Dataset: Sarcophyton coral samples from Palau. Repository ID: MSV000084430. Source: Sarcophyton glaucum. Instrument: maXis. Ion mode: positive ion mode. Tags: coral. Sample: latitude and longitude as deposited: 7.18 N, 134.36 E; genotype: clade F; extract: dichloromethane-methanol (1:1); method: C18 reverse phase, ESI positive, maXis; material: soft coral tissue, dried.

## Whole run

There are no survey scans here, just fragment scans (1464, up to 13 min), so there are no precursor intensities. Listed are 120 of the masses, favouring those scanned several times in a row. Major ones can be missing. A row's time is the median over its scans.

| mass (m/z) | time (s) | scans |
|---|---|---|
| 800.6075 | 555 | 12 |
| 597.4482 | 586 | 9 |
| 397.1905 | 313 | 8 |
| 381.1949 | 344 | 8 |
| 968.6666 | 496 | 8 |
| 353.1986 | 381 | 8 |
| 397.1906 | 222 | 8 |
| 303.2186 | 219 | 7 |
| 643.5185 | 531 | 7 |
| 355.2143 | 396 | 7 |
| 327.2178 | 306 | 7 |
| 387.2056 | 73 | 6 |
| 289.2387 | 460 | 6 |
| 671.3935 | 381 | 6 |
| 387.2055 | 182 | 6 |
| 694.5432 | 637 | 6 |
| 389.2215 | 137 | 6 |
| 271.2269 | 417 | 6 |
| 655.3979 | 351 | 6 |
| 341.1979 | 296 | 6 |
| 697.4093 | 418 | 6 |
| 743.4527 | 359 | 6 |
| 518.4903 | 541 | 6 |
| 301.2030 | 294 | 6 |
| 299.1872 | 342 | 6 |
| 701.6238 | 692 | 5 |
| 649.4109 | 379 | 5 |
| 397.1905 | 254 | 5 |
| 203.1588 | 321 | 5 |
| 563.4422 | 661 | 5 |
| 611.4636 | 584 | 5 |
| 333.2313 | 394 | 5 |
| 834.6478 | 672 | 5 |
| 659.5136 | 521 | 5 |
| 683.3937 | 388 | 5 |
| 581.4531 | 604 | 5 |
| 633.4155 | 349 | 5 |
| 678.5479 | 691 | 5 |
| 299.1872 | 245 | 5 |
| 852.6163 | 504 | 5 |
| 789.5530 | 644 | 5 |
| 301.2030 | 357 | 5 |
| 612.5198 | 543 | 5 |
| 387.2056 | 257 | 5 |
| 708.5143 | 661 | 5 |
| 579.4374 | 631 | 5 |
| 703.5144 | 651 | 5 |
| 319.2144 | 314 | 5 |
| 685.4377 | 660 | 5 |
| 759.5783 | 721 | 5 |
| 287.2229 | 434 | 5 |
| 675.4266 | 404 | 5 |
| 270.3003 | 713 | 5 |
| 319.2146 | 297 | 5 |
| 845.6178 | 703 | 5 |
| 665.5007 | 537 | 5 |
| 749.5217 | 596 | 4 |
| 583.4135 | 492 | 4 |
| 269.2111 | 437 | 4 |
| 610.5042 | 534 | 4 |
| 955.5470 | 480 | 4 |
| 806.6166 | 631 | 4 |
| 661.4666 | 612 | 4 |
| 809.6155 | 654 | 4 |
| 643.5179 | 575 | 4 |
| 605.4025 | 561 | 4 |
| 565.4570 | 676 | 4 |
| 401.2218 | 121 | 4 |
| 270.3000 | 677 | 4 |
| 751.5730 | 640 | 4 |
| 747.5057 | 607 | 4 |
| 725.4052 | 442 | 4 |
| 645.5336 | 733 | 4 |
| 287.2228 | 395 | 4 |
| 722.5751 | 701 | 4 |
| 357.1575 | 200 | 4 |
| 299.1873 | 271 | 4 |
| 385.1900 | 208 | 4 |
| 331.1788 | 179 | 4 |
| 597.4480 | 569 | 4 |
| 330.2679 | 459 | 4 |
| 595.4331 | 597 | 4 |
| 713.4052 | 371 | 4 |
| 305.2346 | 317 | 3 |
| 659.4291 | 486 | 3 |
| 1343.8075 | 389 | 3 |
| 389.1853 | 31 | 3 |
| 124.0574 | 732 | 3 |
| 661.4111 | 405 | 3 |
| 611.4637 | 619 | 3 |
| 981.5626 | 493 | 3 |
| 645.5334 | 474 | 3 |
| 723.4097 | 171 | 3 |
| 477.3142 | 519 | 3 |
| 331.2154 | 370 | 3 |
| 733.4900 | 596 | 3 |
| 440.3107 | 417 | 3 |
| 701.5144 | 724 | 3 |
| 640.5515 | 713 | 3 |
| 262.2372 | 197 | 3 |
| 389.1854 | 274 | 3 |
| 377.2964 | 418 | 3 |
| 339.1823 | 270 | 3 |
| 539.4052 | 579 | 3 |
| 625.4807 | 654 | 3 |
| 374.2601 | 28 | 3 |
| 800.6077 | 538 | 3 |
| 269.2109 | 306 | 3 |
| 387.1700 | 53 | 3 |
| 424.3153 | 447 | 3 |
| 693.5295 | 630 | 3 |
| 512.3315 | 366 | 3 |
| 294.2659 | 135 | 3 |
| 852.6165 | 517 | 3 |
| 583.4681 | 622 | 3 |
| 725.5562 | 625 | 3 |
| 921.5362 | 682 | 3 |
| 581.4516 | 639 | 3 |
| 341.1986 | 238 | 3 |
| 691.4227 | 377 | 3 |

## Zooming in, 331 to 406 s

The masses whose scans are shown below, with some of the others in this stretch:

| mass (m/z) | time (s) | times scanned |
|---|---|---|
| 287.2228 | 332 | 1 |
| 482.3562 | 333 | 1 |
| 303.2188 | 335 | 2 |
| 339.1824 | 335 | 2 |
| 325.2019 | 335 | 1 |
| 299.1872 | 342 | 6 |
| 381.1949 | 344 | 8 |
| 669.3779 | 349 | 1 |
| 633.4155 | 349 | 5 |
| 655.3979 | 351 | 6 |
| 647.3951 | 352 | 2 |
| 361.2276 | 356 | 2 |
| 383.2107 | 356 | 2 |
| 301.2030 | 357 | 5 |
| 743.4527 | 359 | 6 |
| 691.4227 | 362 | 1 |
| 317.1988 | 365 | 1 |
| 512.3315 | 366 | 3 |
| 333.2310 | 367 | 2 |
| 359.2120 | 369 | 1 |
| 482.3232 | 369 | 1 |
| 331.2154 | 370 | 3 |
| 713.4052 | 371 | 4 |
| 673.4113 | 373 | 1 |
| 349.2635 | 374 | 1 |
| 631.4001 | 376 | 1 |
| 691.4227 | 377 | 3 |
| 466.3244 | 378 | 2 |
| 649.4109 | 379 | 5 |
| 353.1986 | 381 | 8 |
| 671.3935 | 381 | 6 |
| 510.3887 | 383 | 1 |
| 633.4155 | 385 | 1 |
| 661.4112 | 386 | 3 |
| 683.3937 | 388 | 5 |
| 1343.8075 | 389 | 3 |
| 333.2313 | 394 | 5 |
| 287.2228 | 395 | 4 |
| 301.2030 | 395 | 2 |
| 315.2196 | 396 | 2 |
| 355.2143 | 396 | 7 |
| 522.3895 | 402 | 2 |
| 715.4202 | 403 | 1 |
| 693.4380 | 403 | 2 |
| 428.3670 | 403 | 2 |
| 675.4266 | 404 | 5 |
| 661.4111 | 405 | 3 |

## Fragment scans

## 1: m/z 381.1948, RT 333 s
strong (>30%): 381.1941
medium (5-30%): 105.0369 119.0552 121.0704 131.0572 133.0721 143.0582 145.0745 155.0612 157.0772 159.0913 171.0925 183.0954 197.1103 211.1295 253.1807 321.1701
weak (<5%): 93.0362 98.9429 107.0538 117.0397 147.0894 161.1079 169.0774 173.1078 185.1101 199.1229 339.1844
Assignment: Precursor loses C2H2O to 339.1844. Small ions: 173.1078 C11H13N2+, 161.1079 C10H13N2+, 159.0913 C10H11N2+. Often a marker: 159.0913 (tryptophan immonium); isomers are possible. No formula scored well. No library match.

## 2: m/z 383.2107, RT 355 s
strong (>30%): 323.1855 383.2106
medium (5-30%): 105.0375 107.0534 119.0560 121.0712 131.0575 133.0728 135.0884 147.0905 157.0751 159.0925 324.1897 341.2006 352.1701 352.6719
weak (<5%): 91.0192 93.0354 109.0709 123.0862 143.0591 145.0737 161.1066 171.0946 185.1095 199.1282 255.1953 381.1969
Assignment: Precursor loses C2H2O to 341.2006. No formula scored well. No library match.

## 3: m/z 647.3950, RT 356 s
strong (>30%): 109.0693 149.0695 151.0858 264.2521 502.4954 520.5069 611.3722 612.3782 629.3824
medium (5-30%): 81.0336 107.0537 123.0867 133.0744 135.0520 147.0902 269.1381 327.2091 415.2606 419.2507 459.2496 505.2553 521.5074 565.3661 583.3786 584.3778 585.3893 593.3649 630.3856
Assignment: Precursor loses H2O to 629.3824, 2 H2O to 611.3722, CH2O2 + H2O to 583.3786. Small ions: 81.0336 C5H5O+. No formula scored well. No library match.

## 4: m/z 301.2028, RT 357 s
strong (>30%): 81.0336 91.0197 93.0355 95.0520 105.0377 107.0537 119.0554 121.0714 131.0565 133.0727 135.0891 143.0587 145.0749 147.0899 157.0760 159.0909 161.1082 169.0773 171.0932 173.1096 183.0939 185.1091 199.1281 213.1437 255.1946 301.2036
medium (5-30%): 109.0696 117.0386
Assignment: Small ions: 157.0760 C10H9N2+, 81.0336 C5H5O+. No formula scored well. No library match.

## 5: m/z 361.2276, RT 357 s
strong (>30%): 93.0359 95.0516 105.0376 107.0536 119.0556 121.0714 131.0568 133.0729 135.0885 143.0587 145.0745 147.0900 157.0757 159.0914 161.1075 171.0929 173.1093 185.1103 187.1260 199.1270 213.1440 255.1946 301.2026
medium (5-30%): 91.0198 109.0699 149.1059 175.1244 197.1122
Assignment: Small ions: 161.1075 C10H13N2+, 159.0914 C10H11N2+, 157.0757 C10H9N2+. Often a marker: 159.0914 (tryptophan immonium); isomers are possible. No formula scored well. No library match.

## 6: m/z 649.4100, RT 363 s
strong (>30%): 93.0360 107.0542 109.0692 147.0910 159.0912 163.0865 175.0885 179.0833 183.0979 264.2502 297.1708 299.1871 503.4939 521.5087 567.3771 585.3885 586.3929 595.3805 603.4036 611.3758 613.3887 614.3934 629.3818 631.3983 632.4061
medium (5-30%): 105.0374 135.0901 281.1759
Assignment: Precursor loses H2O to 631.3983, 2 H2O to 613.3887, CH2O2 to 603.4036. Small ions: 159.0912 C10H11N2+, 147.0910 C9H11N2+. Often a marker: 159.0912 (tryptophan immonium); isomers are possible. No formula scored well. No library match.

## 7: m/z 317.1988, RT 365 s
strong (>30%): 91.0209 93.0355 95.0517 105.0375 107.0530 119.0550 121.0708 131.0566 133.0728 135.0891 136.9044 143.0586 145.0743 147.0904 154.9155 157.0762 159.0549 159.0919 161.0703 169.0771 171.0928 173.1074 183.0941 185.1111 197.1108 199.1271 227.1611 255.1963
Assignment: Small ions: 173.1074 C11H13N2+, 159.0919 C10H11N2+, 157.0762 C10H9N2+. Often a marker: 159.0919 (tryptophan immonium); isomers are possible. No formula scored well. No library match.

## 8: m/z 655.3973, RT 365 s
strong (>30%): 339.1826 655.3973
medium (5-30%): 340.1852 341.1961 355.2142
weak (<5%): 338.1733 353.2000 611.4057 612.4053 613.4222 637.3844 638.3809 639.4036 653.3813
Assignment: Likely formula C40H56O6 ([M+Na]+, ion C40H56NaO6+).

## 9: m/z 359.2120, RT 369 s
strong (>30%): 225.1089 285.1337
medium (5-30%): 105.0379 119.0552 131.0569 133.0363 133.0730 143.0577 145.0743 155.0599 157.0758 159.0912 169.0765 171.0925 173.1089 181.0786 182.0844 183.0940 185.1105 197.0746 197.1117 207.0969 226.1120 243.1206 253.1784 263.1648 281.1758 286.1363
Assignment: Small ions: 169.0765 C11H9N2+, 159.0912 C10H11N2+, 157.0758 C10H9N2+. No formula scored well. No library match.

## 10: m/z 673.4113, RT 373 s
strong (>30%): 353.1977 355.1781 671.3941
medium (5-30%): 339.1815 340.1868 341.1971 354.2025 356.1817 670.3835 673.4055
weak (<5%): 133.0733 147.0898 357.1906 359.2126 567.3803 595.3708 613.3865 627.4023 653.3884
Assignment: Ranked ion formulas (unconfirmed): C34H61N2O9S+ 0.31. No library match.

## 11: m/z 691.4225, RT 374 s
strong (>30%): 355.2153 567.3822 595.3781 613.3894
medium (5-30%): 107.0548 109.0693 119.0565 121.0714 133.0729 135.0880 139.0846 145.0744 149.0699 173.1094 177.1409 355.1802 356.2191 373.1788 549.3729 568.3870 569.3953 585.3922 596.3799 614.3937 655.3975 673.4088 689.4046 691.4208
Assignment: Ion formula probably C42H59O8+. This scan alone may not settle the call.

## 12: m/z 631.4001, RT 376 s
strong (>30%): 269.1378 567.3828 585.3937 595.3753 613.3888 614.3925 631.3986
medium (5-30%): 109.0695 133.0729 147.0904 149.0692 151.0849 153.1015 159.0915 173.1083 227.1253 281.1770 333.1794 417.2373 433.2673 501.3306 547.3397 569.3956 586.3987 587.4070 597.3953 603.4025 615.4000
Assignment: Ion formula probably C40H55O6+. This ion alone may not settle the call.

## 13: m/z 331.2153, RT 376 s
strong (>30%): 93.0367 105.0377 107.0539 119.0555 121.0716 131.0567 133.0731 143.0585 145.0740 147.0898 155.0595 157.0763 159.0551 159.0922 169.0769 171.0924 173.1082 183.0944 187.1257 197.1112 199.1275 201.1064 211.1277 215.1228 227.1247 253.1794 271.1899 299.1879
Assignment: Precursor loses CH4O to 299.1879. Small ions: 159.0922 C10H11N2+, 157.0763 C10H9N2+. Often a marker: 159.0922 (tryptophan immonium); isomers are possible. No formula scored well. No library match.

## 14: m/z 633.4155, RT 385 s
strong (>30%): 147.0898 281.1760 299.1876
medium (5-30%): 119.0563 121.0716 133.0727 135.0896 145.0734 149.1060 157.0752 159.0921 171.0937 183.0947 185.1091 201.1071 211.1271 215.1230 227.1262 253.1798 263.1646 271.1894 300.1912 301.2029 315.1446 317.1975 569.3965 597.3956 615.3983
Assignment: Small ions: 159.0921 C10H11N2+. No formula scored well. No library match.

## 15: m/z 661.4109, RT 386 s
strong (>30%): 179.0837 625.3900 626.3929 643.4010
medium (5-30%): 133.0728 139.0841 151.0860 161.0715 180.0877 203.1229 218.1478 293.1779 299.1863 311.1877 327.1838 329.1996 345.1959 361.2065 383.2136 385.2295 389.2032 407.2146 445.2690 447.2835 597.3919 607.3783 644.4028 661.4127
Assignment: Precursor loses 2 H2O to 625.3900, 3 H2O to 607.3783, CH2O2 + H2O to 597.3919. No formula scored well. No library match.

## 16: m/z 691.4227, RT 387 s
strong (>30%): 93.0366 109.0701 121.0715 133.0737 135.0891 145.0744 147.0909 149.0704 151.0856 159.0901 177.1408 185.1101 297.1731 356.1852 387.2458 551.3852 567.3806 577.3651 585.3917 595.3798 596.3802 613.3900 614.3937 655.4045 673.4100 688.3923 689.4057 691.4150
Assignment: Formula only (level 4): C33H52F2N10O4, [M+H]+.
Peak assignments:
  691.4150 C33H53F2N10O4+ precursor
  673.4100 C33H51F2N10O3+ (H2O lost)
  613.3900 C31H47F2N10O+ (C2H6O3 lost)
  596.3802 C31H48N8O4+•
  177.1408 C8H18FN2O+
  149.0704 C8H9N2O+
  147.0909 C9H11N2+

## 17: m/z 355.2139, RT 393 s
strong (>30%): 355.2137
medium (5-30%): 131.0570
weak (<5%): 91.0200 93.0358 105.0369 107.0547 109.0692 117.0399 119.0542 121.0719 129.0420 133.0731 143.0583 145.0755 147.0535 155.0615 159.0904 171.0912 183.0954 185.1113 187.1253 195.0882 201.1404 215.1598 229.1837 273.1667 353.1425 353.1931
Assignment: Small ions: 171.0912 C11H11N2+, 145.0755 C9H9N2+. No formula scored well. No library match.

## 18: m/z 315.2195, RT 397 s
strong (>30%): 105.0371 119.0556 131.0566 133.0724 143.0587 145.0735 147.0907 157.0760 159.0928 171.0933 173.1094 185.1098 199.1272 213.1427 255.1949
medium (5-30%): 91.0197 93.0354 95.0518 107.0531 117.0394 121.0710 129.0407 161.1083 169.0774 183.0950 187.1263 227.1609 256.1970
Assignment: Small ions: 157.0760 C10H9N2+. No formula scored well. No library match.

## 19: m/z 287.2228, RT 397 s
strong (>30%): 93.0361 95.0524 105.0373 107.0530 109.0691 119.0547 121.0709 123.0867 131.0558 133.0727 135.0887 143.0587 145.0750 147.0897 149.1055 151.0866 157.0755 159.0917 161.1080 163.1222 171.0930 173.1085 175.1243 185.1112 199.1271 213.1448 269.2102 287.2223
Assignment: Small ions: 159.0917 C10H11N2+, 157.0755 C10H9N2+. Often a marker: 159.0917 (tryptophan immonium); isomers are possible. No formula scored well. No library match.

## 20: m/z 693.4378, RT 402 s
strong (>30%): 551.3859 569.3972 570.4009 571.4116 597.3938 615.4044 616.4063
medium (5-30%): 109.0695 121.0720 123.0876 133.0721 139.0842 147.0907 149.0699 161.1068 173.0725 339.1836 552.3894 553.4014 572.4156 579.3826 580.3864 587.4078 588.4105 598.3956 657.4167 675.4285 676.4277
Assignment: Ion formula probably C42H61O8+.

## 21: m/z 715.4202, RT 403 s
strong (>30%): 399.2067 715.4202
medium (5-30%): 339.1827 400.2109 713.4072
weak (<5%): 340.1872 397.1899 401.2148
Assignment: Ion formula probably C42H60NaO8+. This ion alone may not settle the call.

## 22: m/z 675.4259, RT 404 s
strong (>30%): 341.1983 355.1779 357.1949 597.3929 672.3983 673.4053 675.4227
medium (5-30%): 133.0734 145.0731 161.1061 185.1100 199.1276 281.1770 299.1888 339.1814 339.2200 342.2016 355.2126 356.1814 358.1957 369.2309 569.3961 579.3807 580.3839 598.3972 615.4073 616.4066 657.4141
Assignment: Ion formula probably C42H59O7+. This scan alone may not settle the call.

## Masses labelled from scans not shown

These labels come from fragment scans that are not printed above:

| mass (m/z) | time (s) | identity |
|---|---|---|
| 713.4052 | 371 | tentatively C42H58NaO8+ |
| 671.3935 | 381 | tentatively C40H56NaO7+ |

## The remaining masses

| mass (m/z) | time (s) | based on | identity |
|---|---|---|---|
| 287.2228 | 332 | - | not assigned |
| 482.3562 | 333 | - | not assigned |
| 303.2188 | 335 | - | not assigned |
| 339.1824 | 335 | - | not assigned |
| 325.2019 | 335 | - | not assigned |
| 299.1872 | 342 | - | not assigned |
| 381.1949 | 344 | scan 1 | not assigned |
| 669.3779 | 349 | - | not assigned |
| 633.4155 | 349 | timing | probably [M+H]+ of the molecule that gives 655.3979 (C40H56O6) |
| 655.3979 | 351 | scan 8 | probably C40H56O6 [M+Na]+ |
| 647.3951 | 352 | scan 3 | not assigned |
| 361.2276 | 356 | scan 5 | not assigned |
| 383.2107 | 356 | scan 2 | not assigned |
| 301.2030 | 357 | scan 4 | not assigned |
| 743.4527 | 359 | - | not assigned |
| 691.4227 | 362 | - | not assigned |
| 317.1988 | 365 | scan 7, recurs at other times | not assigned (perhaps background, or a peak's tail) |
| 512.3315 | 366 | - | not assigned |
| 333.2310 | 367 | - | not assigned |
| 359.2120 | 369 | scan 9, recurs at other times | not assigned (perhaps background, or a peak's tail) |
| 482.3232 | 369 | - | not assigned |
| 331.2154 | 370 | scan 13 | not assigned |
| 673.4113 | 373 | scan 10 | not assigned |
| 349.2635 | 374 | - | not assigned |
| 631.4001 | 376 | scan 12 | tentatively C40H55O6+ |
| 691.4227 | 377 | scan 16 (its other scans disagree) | probably C33H52F2N10O4 [M+H]+ |
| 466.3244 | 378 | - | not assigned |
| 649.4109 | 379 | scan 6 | not assigned |
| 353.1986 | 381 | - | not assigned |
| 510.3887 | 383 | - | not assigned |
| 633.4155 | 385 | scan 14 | not assigned |
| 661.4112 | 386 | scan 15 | not assigned |
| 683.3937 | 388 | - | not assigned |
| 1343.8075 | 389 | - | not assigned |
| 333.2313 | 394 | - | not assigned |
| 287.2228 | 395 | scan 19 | not assigned |
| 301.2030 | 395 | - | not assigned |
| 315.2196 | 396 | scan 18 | not assigned |
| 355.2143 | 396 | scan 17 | not assigned |
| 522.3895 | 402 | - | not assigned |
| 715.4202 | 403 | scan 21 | tentatively C42H60NaO8+ |
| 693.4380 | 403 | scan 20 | tentatively C42H61O8+ |
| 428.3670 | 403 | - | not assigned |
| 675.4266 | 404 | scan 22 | tentatively C42H59O7+ |
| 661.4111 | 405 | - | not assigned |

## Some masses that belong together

- At 351 s, 2 masses probably come from one molecule, C40H56O6: 655.3979 [M+Na]+ and 633.4155 [M+H]+.